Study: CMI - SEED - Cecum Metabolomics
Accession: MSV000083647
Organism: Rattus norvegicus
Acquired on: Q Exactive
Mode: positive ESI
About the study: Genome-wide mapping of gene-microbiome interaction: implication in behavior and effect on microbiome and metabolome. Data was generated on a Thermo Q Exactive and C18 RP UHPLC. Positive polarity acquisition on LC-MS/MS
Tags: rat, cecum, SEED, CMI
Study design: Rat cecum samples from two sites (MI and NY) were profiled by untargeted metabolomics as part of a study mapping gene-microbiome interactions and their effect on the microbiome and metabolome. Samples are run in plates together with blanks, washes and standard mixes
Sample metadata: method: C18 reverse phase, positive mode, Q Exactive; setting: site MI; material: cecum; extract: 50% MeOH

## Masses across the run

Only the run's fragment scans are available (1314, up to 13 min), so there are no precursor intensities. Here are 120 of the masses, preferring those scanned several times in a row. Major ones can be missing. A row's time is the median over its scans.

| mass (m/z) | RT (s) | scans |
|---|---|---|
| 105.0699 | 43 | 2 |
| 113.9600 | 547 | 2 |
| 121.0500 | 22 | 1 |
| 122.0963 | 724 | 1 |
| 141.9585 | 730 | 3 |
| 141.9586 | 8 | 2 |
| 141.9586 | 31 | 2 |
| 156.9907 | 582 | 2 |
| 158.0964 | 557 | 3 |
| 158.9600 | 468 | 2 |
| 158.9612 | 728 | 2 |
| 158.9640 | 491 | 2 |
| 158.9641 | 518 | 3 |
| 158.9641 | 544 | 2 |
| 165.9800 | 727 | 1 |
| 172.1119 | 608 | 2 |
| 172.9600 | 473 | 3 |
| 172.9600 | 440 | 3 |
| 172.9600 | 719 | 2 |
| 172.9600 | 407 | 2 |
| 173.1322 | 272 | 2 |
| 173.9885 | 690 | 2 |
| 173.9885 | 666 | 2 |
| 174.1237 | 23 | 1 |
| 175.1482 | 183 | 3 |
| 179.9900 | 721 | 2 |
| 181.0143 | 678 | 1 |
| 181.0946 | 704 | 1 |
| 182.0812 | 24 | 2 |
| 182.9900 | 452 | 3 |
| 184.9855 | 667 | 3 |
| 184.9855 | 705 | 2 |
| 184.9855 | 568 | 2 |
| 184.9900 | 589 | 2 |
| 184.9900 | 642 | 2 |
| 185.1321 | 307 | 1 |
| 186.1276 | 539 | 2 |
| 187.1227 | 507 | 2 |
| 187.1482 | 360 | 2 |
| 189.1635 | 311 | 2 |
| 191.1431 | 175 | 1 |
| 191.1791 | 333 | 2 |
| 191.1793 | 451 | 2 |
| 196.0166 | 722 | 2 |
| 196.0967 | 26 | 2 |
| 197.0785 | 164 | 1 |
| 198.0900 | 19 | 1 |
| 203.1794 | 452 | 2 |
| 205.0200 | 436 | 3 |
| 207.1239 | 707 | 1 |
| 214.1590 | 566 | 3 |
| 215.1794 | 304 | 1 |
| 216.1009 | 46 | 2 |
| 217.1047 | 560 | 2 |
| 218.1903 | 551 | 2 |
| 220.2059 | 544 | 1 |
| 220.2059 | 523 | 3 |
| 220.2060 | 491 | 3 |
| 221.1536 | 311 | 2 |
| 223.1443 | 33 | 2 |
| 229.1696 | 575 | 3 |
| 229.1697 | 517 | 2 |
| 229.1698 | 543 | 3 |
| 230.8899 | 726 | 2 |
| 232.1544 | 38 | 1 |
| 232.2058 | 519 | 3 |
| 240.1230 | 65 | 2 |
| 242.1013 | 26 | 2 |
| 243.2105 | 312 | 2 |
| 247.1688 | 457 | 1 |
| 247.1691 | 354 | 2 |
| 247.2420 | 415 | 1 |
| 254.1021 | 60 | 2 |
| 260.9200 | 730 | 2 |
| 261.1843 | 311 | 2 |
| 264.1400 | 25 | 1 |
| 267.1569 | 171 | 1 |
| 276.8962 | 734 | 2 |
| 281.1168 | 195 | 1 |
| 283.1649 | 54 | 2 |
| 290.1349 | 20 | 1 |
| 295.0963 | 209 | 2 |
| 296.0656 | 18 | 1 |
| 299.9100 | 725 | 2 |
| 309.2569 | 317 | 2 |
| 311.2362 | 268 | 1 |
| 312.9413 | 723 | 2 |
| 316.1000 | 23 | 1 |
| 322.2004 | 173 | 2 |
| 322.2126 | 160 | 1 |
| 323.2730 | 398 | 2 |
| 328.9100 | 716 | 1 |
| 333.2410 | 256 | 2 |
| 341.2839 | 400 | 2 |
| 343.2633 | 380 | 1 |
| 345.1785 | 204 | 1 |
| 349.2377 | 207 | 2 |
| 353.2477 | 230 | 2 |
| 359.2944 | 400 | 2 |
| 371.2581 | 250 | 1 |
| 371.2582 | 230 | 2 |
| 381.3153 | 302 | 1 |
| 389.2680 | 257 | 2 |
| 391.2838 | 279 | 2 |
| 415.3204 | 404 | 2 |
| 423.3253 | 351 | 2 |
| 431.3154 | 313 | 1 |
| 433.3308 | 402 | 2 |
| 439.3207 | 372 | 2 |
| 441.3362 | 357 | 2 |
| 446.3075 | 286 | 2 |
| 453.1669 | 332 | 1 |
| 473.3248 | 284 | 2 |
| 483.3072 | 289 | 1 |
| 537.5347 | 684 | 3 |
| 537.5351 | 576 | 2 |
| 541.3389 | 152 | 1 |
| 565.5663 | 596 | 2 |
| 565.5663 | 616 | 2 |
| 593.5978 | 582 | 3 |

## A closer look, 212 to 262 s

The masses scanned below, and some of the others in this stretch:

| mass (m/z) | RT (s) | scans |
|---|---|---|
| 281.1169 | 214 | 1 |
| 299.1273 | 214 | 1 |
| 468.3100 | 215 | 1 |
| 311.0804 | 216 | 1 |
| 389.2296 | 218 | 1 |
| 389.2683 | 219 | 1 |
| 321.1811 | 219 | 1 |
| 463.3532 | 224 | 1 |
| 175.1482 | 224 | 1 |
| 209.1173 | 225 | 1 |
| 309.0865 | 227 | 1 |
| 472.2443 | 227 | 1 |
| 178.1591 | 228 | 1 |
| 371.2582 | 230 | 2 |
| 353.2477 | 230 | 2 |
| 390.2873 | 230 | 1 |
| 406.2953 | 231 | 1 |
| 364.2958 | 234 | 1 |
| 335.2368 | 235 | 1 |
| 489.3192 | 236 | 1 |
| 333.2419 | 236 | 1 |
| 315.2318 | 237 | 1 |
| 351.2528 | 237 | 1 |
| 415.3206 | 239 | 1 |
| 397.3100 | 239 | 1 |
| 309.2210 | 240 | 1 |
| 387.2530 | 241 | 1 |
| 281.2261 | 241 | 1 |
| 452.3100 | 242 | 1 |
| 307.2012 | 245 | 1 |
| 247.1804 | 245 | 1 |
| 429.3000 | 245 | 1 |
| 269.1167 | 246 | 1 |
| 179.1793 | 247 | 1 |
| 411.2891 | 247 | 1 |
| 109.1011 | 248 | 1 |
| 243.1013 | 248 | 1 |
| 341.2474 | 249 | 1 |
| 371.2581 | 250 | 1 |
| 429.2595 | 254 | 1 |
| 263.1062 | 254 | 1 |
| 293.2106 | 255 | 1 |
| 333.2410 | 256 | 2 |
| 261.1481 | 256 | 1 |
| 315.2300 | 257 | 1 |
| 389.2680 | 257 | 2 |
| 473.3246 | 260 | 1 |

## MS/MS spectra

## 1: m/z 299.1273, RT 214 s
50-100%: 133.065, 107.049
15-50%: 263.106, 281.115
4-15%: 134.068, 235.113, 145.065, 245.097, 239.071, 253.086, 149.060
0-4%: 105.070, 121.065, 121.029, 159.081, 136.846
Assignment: [M+H]+ of Enterolactone (C18H18O4); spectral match. O=C1OCC(Cc2cccc(O)c2)C1Cc1cccc(O)c1. Compound class: Furanoid lignans.
Peaks:
- 105.070 C8H9+
- 107.049 C7H7O+
- 121.029 C7H5O2+
- 121.065 C8H9O+
- 133.065 C9H9O+
- 145.065 C10H9O+
- 149.060 C9H9O2+
- 159.081 C11H11O+
- 235.113 C17H15O+
- 263.106 C18H15O2+

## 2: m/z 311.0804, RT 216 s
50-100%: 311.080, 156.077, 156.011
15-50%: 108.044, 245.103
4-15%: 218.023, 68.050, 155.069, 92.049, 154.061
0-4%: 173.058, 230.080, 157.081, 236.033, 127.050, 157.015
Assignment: C12H14N4O4S, seen as [M+H]+. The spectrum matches Sulfadimethoxine, n1c(NS(=O)(=O)c2ccc(N)cc2)cc(OC)nc1OC (MSI level 2). The spectrum does not separate it from Sulfadoxine (COc1ncnc(NS(=O)(=O)c2ccc(N)cc2)c1OC). Belongs to Benzenoids > Benzene and substituted derivatives.
Peaks:
- 92.049 C6H6N+
- 108.044 C6H6NO+
- 127.050 C5H7N2O2+
- 154.061 C6H8N3O2+
- 156.011 C6H6NO2S+
- 156.077 C6H10N3O2+
- 218.023 C6H8N3O4S+
- 245.103 C12H13N4O2+
- 311.080 C12H15N4O4S+ (precursor)

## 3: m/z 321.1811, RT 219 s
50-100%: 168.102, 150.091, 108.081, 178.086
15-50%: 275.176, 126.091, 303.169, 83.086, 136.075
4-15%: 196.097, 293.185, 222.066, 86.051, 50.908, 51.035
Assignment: Ion C17H25N2O4+, likely [M+H]+ of C17H24N2O4; structure open.
Peaks:
- 83.086 C6H11+
- 108.081 C7H10N+
- 126.091 C7H12NO+
- 136.075 C8H10NO+
- 150.091 C9H12NO+
- 168.102 C9H14NO2+
- 178.086 C10H12NO2+
- 196.097 C10H14NO3+
- 275.176 C16H23N2O2+
- 293.185 C16H25N2O3+
- 303.169 C17H23N2O3+

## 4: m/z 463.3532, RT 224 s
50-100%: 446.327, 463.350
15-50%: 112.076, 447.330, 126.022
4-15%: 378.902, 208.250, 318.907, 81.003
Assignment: Best ion formula, uncertain: C27H47N2O4+.
Peaks:
- 112.076 C6H10NO+
- 446.327 C27H44NO4+
- 463.350 C27H47N2O4+ (precursor)

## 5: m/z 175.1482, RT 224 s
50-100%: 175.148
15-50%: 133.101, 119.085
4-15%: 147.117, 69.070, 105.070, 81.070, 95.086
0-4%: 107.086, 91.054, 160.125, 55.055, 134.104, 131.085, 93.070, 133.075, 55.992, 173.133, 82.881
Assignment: The ion is C13H19+.
Peaks:
- 69.070 C5H9+
- 81.070 C6H9+
- 91.054 C7H7+
- 95.086 C7H11+
- 105.070 C8H9+
- 107.086 C8H11+
- 119.085 C9H11+
- 133.101 C10H13+
- 147.117 C11H15+
- 175.148 C13H19+ (precursor)
Chance of each structure for C13H20O [M+H-H2O]+:
- 2,5,5-trimethyl-1,3,6,7-tetrahydronaphthalen-2-ol, CC1(O)CC=C2C(=CCCC2(C)C)C1: 0.12
- CC1=CC2=CC(O)CC(C)(C)C2CC1 (in silico): 0.03
- none of these: 0.85

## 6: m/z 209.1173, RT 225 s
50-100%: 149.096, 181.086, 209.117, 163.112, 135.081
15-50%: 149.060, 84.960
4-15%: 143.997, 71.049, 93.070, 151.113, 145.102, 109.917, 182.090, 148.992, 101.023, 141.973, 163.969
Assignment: The ion is C12H17O3+.
Peaks:
- 71.049 C4H7O+
- 93.070 C7H9+
- 101.023 C4H5O3+
- 135.081 C9H11O+
- 145.102 C11H13+
- 149.060 C9H9O2+
- 149.096 C10H13O+
- 151.113 C10H15O+
- 163.112 C11H15O+
- 181.086 C10H13O3+
- 209.117 C12H17O3+ (precursor)

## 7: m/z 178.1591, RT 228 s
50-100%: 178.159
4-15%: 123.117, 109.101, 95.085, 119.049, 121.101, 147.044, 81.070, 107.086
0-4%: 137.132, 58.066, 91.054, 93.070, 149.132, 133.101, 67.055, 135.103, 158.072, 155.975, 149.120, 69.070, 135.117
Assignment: The ion is C12H20N+.
Peaks:
- 58.066 C3H8N+
- 67.055 C5H7+
- 69.070 C5H9+
- 81.070 C6H9+
- 91.054 C7H7+
- 93.070 C7H9+
- 95.085 C7H11+
- 107.086 C8H11+
- 109.101 C8H13+
- 121.101 C9H13+
- 123.117 C9H15+
- 133.101 C10H13+
- 135.117 C10H15+
- 137.132 C10H17+
- 149.132 C11H17+
- 178.159 C12H20N+ (precursor)

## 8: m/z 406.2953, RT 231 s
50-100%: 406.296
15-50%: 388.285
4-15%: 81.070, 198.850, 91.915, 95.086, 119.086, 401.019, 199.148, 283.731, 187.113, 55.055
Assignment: The ion is C24H40NO4+.
Peaks:
- 55.055 C4H7+
- 81.070 C6H9+
- 95.086 C7H11+
- 119.086 C9H11+
- 199.148 C15H19+
- 388.285 C24H38NO3+
- 406.296 C24H40NO4+ (precursor)
Chance of each structure for C24H39NO4 [M+H]+:
- CCC1=C(CC(O)CCC2CCCC(=O)N2CC(C)CCCCC(=O)O)CC=C1: 0.11
- none of these: 0.89

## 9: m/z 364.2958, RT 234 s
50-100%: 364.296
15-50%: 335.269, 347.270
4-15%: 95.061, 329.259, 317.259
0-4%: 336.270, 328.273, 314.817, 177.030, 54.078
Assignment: The ion is C21H38N3O2+.
Peaks:
- 95.061 C5H7N2+
- 317.259 C20H33N2O+
- 329.259 C21H33N2O+
- 335.269 C20H35N2O2+
- 347.270 C21H35N2O2+
- 364.296 C21H38N3O2+ (precursor)

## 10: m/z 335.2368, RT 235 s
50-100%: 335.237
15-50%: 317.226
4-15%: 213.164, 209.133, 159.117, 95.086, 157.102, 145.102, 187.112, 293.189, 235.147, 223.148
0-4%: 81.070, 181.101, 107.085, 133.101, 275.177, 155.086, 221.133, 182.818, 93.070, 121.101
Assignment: The ion is C24H31O+. May be an in-source fragment.
Peaks:
- 81.070 C6H9+
- 93.070 C7H9+
- 95.086 C7H11+
- 107.085 C8H11+
- 121.101 C9H13+
- 133.101 C10H13+
- 145.102 C11H13+
- 155.086 C12H11+
- 157.102 C12H13+
- 159.117 C12H15+
- 181.101 C14H13+
- 187.112 C13H15O+
- 209.133 C16H17+
- 213.164 C16H21+
- 221.133 C17H17+
- 223.148 C17H19+
- 293.189 C21H25O+
- 317.226 C24H29+
- 335.237 C24H31O+ (precursor)

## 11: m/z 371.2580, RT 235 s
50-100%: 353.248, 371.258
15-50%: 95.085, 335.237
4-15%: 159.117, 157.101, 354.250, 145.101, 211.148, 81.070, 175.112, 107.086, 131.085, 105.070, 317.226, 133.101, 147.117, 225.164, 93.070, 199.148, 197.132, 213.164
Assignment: The ion is C24H35O3+. Likely class: Steroids and steroid derivatives.
Peaks:
- 81.070 C6H9+
- 93.070 C7H9+
- 95.085 C7H11+
- 105.070 C8H9+
- 107.086 C8H11+
- 131.085 C10H11+
- 133.101 C10H13+
- 145.101 C11H13+
- 147.117 C11H15+
- 157.101 C12H13+
- 159.117 C12H15+
- 175.112 C12H15O+
- 197.132 C15H17+
- 199.148 C15H19+
- 211.148 C16H19+
- 213.164 C16H21+
- 225.164 C17H21+
- 317.226 C24H29+
- 335.237 C24H31O+
- 353.248 C24H33O2+
- 371.258 C24H35O3+ (precursor)

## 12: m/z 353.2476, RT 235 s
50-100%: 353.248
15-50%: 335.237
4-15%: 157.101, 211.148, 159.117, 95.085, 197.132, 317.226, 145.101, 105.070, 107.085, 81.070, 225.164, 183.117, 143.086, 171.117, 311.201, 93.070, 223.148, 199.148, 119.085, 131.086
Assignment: The ion is C24H33O2+. Likely class: Steroids and steroid derivatives.
Peaks:
- 81.070 C6H9+
- 93.070 C7H9+
- 95.085 C7H11+
- 105.070 C8H9+
- 107.085 C8H11+
- 119.085 C9H11+
- 131.086 C10H11+
- 143.086 C11H11+
- 145.101 C11H13+
- 157.101 C12H13+
- 159.117 C12H15+
- 171.117 C13H15+
- 183.117 C14H15+
- 197.132 C15H17+
- 199.148 C15H19+
- 211.148 C16H19+
- 223.148 C17H19+
- 225.164 C17H21+
- 311.201 C21H27O2+
- 317.226 C24H29+
- 335.237 C24H31O+
- 353.248 C24H33O2+ (precursor)

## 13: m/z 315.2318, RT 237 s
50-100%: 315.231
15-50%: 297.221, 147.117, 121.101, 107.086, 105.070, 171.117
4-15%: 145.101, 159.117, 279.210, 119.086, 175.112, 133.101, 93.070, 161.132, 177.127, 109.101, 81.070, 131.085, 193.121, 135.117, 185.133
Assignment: The ion is C21H31O2+. Likely class: Steroids and steroid derivatives.
Peaks:
- 81.070 C6H9+
- 93.070 C7H9+
- 105.070 C8H9+
- 107.086 C8H11+
- 109.101 C8H13+
- 119.086 C9H11+
- 121.101 C9H13+
- 131.085 C10H11+
- 133.101 C10H13+
- 135.117 C10H15+
- 145.101 C11H13+
- 147.117 C11H15+
- 159.117 C12H15+
- 161.132 C12H17+
- 171.117 C13H15+
- 175.112 C12H15O+
- 177.127 C12H17O+
- 185.133 C14H17+
- 193.121 C12H17O2+
- 279.210 C21H27+
- 297.221 C21H29O+
- 315.231 C21H31O2+ (precursor)

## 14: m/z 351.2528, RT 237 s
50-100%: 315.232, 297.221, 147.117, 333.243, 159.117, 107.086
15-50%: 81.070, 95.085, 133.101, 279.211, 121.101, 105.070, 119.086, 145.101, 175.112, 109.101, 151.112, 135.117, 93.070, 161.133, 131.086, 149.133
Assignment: Ion C21H35O4+, likely [M+H]+ of C21H34O4; structure open. Likely class: Steroids and steroid derivatives.
Peaks:
- 81.070 C6H9+
- 93.070 C7H9+
- 95.085 C7H11+
- 105.070 C8H9+
- 107.086 C8H11+
- 109.101 C8H13+
- 119.086 C9H11+
- 121.101 C9H13+
- 131.086 C10H11+
- 133.101 C10H13+
- 135.117 C10H15+
- 145.101 C11H13+
- 147.117 C11H15+
- 149.133 C11H17+
- 151.112 C10H15O+
- 159.117 C12H15+
- 161.133 C12H17+
- 175.112 C12H15O+
- 279.211 C21H27+
- 297.221 C21H29O+
- 315.232 C21H31O2+
- 333.243 C21H33O3+
Chance of each structure for C21H34O4 [M+H]+:
- 3alpha,20alpha,21-Trihydroxy-5beta-pregnane-11-one, CC12CC(=O)C3C(CCC4CC(O)CCC43C)C1CCC2C(O)CO: 0.30
- Pregnanetriolone, CC(O)C1(O)CCC2C3CCC4CC(O)CCC4(C)C3C(=O)CC21C: 0.07
- none of these: 0.63

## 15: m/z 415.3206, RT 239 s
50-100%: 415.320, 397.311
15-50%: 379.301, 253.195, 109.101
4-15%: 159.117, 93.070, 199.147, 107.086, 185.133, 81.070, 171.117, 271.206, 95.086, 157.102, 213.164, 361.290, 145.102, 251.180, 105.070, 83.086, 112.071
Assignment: The ion is C27H43O3+. Likely class: Steroids and steroid derivatives.
Peaks:
- 81.070 C6H9+
- 83.086 C6H11+
- 93.070 C7H9+
- 95.086 C7H11+
- 105.070 C8H9+
- 107.086 C8H11+
- 109.101 C8H13+
- 145.102 C11H13+
- 157.102 C12H13+
- 159.117 C12H15+
- 171.117 C13H15+
- 185.133 C14H17+
- 199.147 C15H19+
- 213.164 C16H21+
- 253.195 C19H25+
- 271.206 C19H27O+
- 361.290 C27H37+
- 379.301 C27H39O+
- 397.311 C27H41O2+
- 415.320 C27H43O3+ (precursor)

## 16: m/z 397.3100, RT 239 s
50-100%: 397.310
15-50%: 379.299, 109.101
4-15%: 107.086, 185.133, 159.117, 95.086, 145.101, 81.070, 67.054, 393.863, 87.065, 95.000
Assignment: The ion is C27H41O2+.
Peaks:
- 67.054 C5H7+
- 81.070 C6H9+
- 95.086 C7H11+
- 107.086 C8H11+
- 109.101 C8H13+
- 145.101 C11H13+
- 159.117 C12H15+
- 185.133 C14H17+
- 379.299 C27H39O+
- 397.310 C27H41O2+ (precursor)

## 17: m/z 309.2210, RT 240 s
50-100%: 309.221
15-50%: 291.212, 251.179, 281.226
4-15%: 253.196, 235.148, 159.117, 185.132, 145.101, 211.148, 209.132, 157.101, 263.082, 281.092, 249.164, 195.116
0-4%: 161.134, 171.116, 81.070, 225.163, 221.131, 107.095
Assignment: The ion is C22H29O+.
Peaks:
- 81.070 C6H9+
- 145.101 C11H13+
- 157.101 C12H13+
- 159.117 C12H15+
- 171.116 C13H15+
- 185.132 C14H17+
- 195.116 C15H15+
- 209.132 C16H17+
- 211.148 C16H19+
- 225.163 C17H21+
- 235.148 C18H19+
- 249.164 C19H21+
- 251.179 C19H23+
- 253.196 C19H25+
- 281.226 C21H29+
- 291.212 C22H27+
- 309.221 C22H29O+ (precursor)

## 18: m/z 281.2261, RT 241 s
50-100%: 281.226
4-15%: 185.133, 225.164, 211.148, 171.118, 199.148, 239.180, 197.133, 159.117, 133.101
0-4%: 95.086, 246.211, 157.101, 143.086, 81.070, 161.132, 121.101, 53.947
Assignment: The ion is C21H29+.
Peaks:
- 81.070 C6H9+
- 95.086 C7H11+
- 121.101 C9H13+
- 133.101 C10H13+
- 143.086 C11H11+
- 157.101 C12H13+
- 159.117 C12H15+
- 161.132 C12H17+
- 171.118 C13H15+
- 185.133 C14H17+
- 197.133 C15H17+
- 199.148 C15H19+
- 211.148 C16H19+
- 225.164 C17H21+
- 239.180 C18H23+
- 281.226 C21H29+ (precursor)

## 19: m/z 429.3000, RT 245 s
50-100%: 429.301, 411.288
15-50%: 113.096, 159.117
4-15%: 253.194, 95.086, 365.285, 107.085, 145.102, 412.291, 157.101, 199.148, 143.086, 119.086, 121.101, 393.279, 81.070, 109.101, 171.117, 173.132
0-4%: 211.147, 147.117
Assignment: The ion is C27H41O4+.
Peaks:
- 81.070 C6H9+
- 95.086 C7H11+
- 107.085 C8H11+
- 109.101 C8H13+
- 113.096 C7H13O+
- 119.086 C9H11+
- 121.101 C9H13+
- 143.086 C11H11+
- 145.102 C11H13+
- 147.117 C11H15+
- 157.101 C12H13+
- 159.117 C12H15+
- 171.117 C13H15+
- 173.132 C13H17+
- 199.148 C15H19+
- 253.194 C19H25+
- 365.285 C26H37O+
- 393.279 C27H37O2+
- 411.288 C27H39O3+
- 429.301 C27H41O4+ (precursor)

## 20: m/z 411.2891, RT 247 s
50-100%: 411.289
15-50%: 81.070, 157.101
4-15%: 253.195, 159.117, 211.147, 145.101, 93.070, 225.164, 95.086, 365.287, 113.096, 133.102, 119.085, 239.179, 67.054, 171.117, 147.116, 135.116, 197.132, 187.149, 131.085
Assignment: The ion is C27H39O3+. Likely class: Steroids and steroid derivatives.
Peaks:
- 67.054 C5H7+
- 81.070 C6H9+
- 93.070 C7H9+
- 95.086 C7H11+
- 113.096 C7H13O+
- 119.085 C9H11+
- 131.085 C10H11+
- 133.102 C10H13+
- 135.116 C10H15+
- 145.101 C11H13+
- 147.116 C11H15+
- 157.101 C12H13+
- 159.117 C12H15+
- 171.117 C13H15+
- 187.149 C14H19+
- 197.132 C15H17+
- 211.147 C16H19+
- 225.164 C17H21+
- 239.179 C18H23+
- 253.195 C19H25+
- 411.289 C27H39O3+ (precursor)

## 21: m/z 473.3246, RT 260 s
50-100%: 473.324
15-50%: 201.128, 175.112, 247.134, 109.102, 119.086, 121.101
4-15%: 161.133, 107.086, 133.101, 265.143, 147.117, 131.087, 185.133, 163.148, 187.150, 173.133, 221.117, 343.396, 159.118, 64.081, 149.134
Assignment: The ion is C29H45O5+. Likely class: Prenol lipids.
Peaks:
- 107.086 C8H11+
- 109.102 C8H13+
- 119.086 C9H11+
- 121.101 C9H13+
- 133.101 C10H13+
- 147.117 C11H15+
- 161.133 C12H17+
- 163.148 C12H19+
- 173.133 C13H17+
- 175.112 C12H15O+
- 185.133 C14H17+
- 201.128 C14H17O+
- 221.117 C13H17O3+
- 265.143 C15H21O4+
- 473.324 C29H45O5+ (precursor)

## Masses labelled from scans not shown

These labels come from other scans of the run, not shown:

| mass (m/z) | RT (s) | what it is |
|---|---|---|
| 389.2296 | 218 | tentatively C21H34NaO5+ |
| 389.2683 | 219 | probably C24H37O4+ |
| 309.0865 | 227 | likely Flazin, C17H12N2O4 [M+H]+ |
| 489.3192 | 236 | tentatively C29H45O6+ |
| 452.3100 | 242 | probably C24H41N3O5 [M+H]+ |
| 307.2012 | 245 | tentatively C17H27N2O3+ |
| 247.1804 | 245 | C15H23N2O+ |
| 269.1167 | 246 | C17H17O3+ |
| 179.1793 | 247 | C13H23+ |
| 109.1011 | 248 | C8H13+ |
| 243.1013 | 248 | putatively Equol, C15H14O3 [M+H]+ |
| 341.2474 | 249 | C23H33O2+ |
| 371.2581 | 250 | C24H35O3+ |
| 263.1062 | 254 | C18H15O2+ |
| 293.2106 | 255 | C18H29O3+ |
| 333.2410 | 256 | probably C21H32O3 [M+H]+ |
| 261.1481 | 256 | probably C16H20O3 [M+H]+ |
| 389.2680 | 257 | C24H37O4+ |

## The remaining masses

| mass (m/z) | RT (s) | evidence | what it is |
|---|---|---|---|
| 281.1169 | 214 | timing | probably [M+H-H2O]+ of the molecule that gives 299.1273 (putatively Enterolactone) |
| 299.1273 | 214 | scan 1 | putatively Enterolactone, C18H18O4 [M+H]+ |
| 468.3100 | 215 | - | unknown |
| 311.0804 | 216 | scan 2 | putatively Sulfadimethoxine or an isomer, C12H14N4O4S [M+H]+, often an added standard |
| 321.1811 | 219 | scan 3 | probably C17H24N2O4 [M+H]+ |
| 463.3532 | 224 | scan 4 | tentatively C27H47N2O4+ |
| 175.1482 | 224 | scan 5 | C13H19+ |
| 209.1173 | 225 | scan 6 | C12H17O3+ |
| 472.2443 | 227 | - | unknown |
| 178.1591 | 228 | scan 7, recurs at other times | C12H20N+ (perhaps background, or a peak's tail) |
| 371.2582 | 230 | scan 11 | C24H35O3+ |
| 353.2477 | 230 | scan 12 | C24H33O2+ |
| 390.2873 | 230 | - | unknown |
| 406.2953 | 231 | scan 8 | C24H40NO4+ |
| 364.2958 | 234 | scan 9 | C21H38N3O2+ |
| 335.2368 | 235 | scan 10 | C24H31O+ |
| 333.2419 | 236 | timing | probably [M+H-H2O]+ of the molecule that gives 351.2528 (C21H34O4) |
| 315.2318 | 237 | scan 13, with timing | probably [M+H-2H2O]+ of the molecule that gives 351.2528 (C21H34O4) |
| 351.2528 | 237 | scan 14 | probably C21H34O4 [M+H]+ |
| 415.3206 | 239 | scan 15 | C27H43O3+ |
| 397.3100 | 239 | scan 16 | C27H41O2+ |
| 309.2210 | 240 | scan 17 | C22H29O+ |
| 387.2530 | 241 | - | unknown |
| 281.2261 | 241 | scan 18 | C21H29+ |
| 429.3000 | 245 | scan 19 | C27H41O4+ |
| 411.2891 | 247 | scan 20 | C27H39O3+ |
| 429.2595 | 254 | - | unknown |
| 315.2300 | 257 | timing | probably [M+H-H2O]+ of the molecule that gives 333.2410 (C21H32O3) |
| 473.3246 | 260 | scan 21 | C29H45O5+ |

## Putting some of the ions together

- At 214 s, 2 masses probably come from one molecule, putatively Enterolactone (C18H18O4): 299.1273 [M+H]+ and 281.1169 [M+H-H2O]+.
- At 237 s, 3 masses probably come from one molecule, C21H34O4: 351.2528 [M+H]+, 333.2419 [M+H-H2O]+ and 315.2318 [M+H-2H2O]+.
- At 256 s, 2 masses probably come from one molecule, C21H32O3: 333.2410 [M+H]+ and 315.2300 [M+H-H2O]+.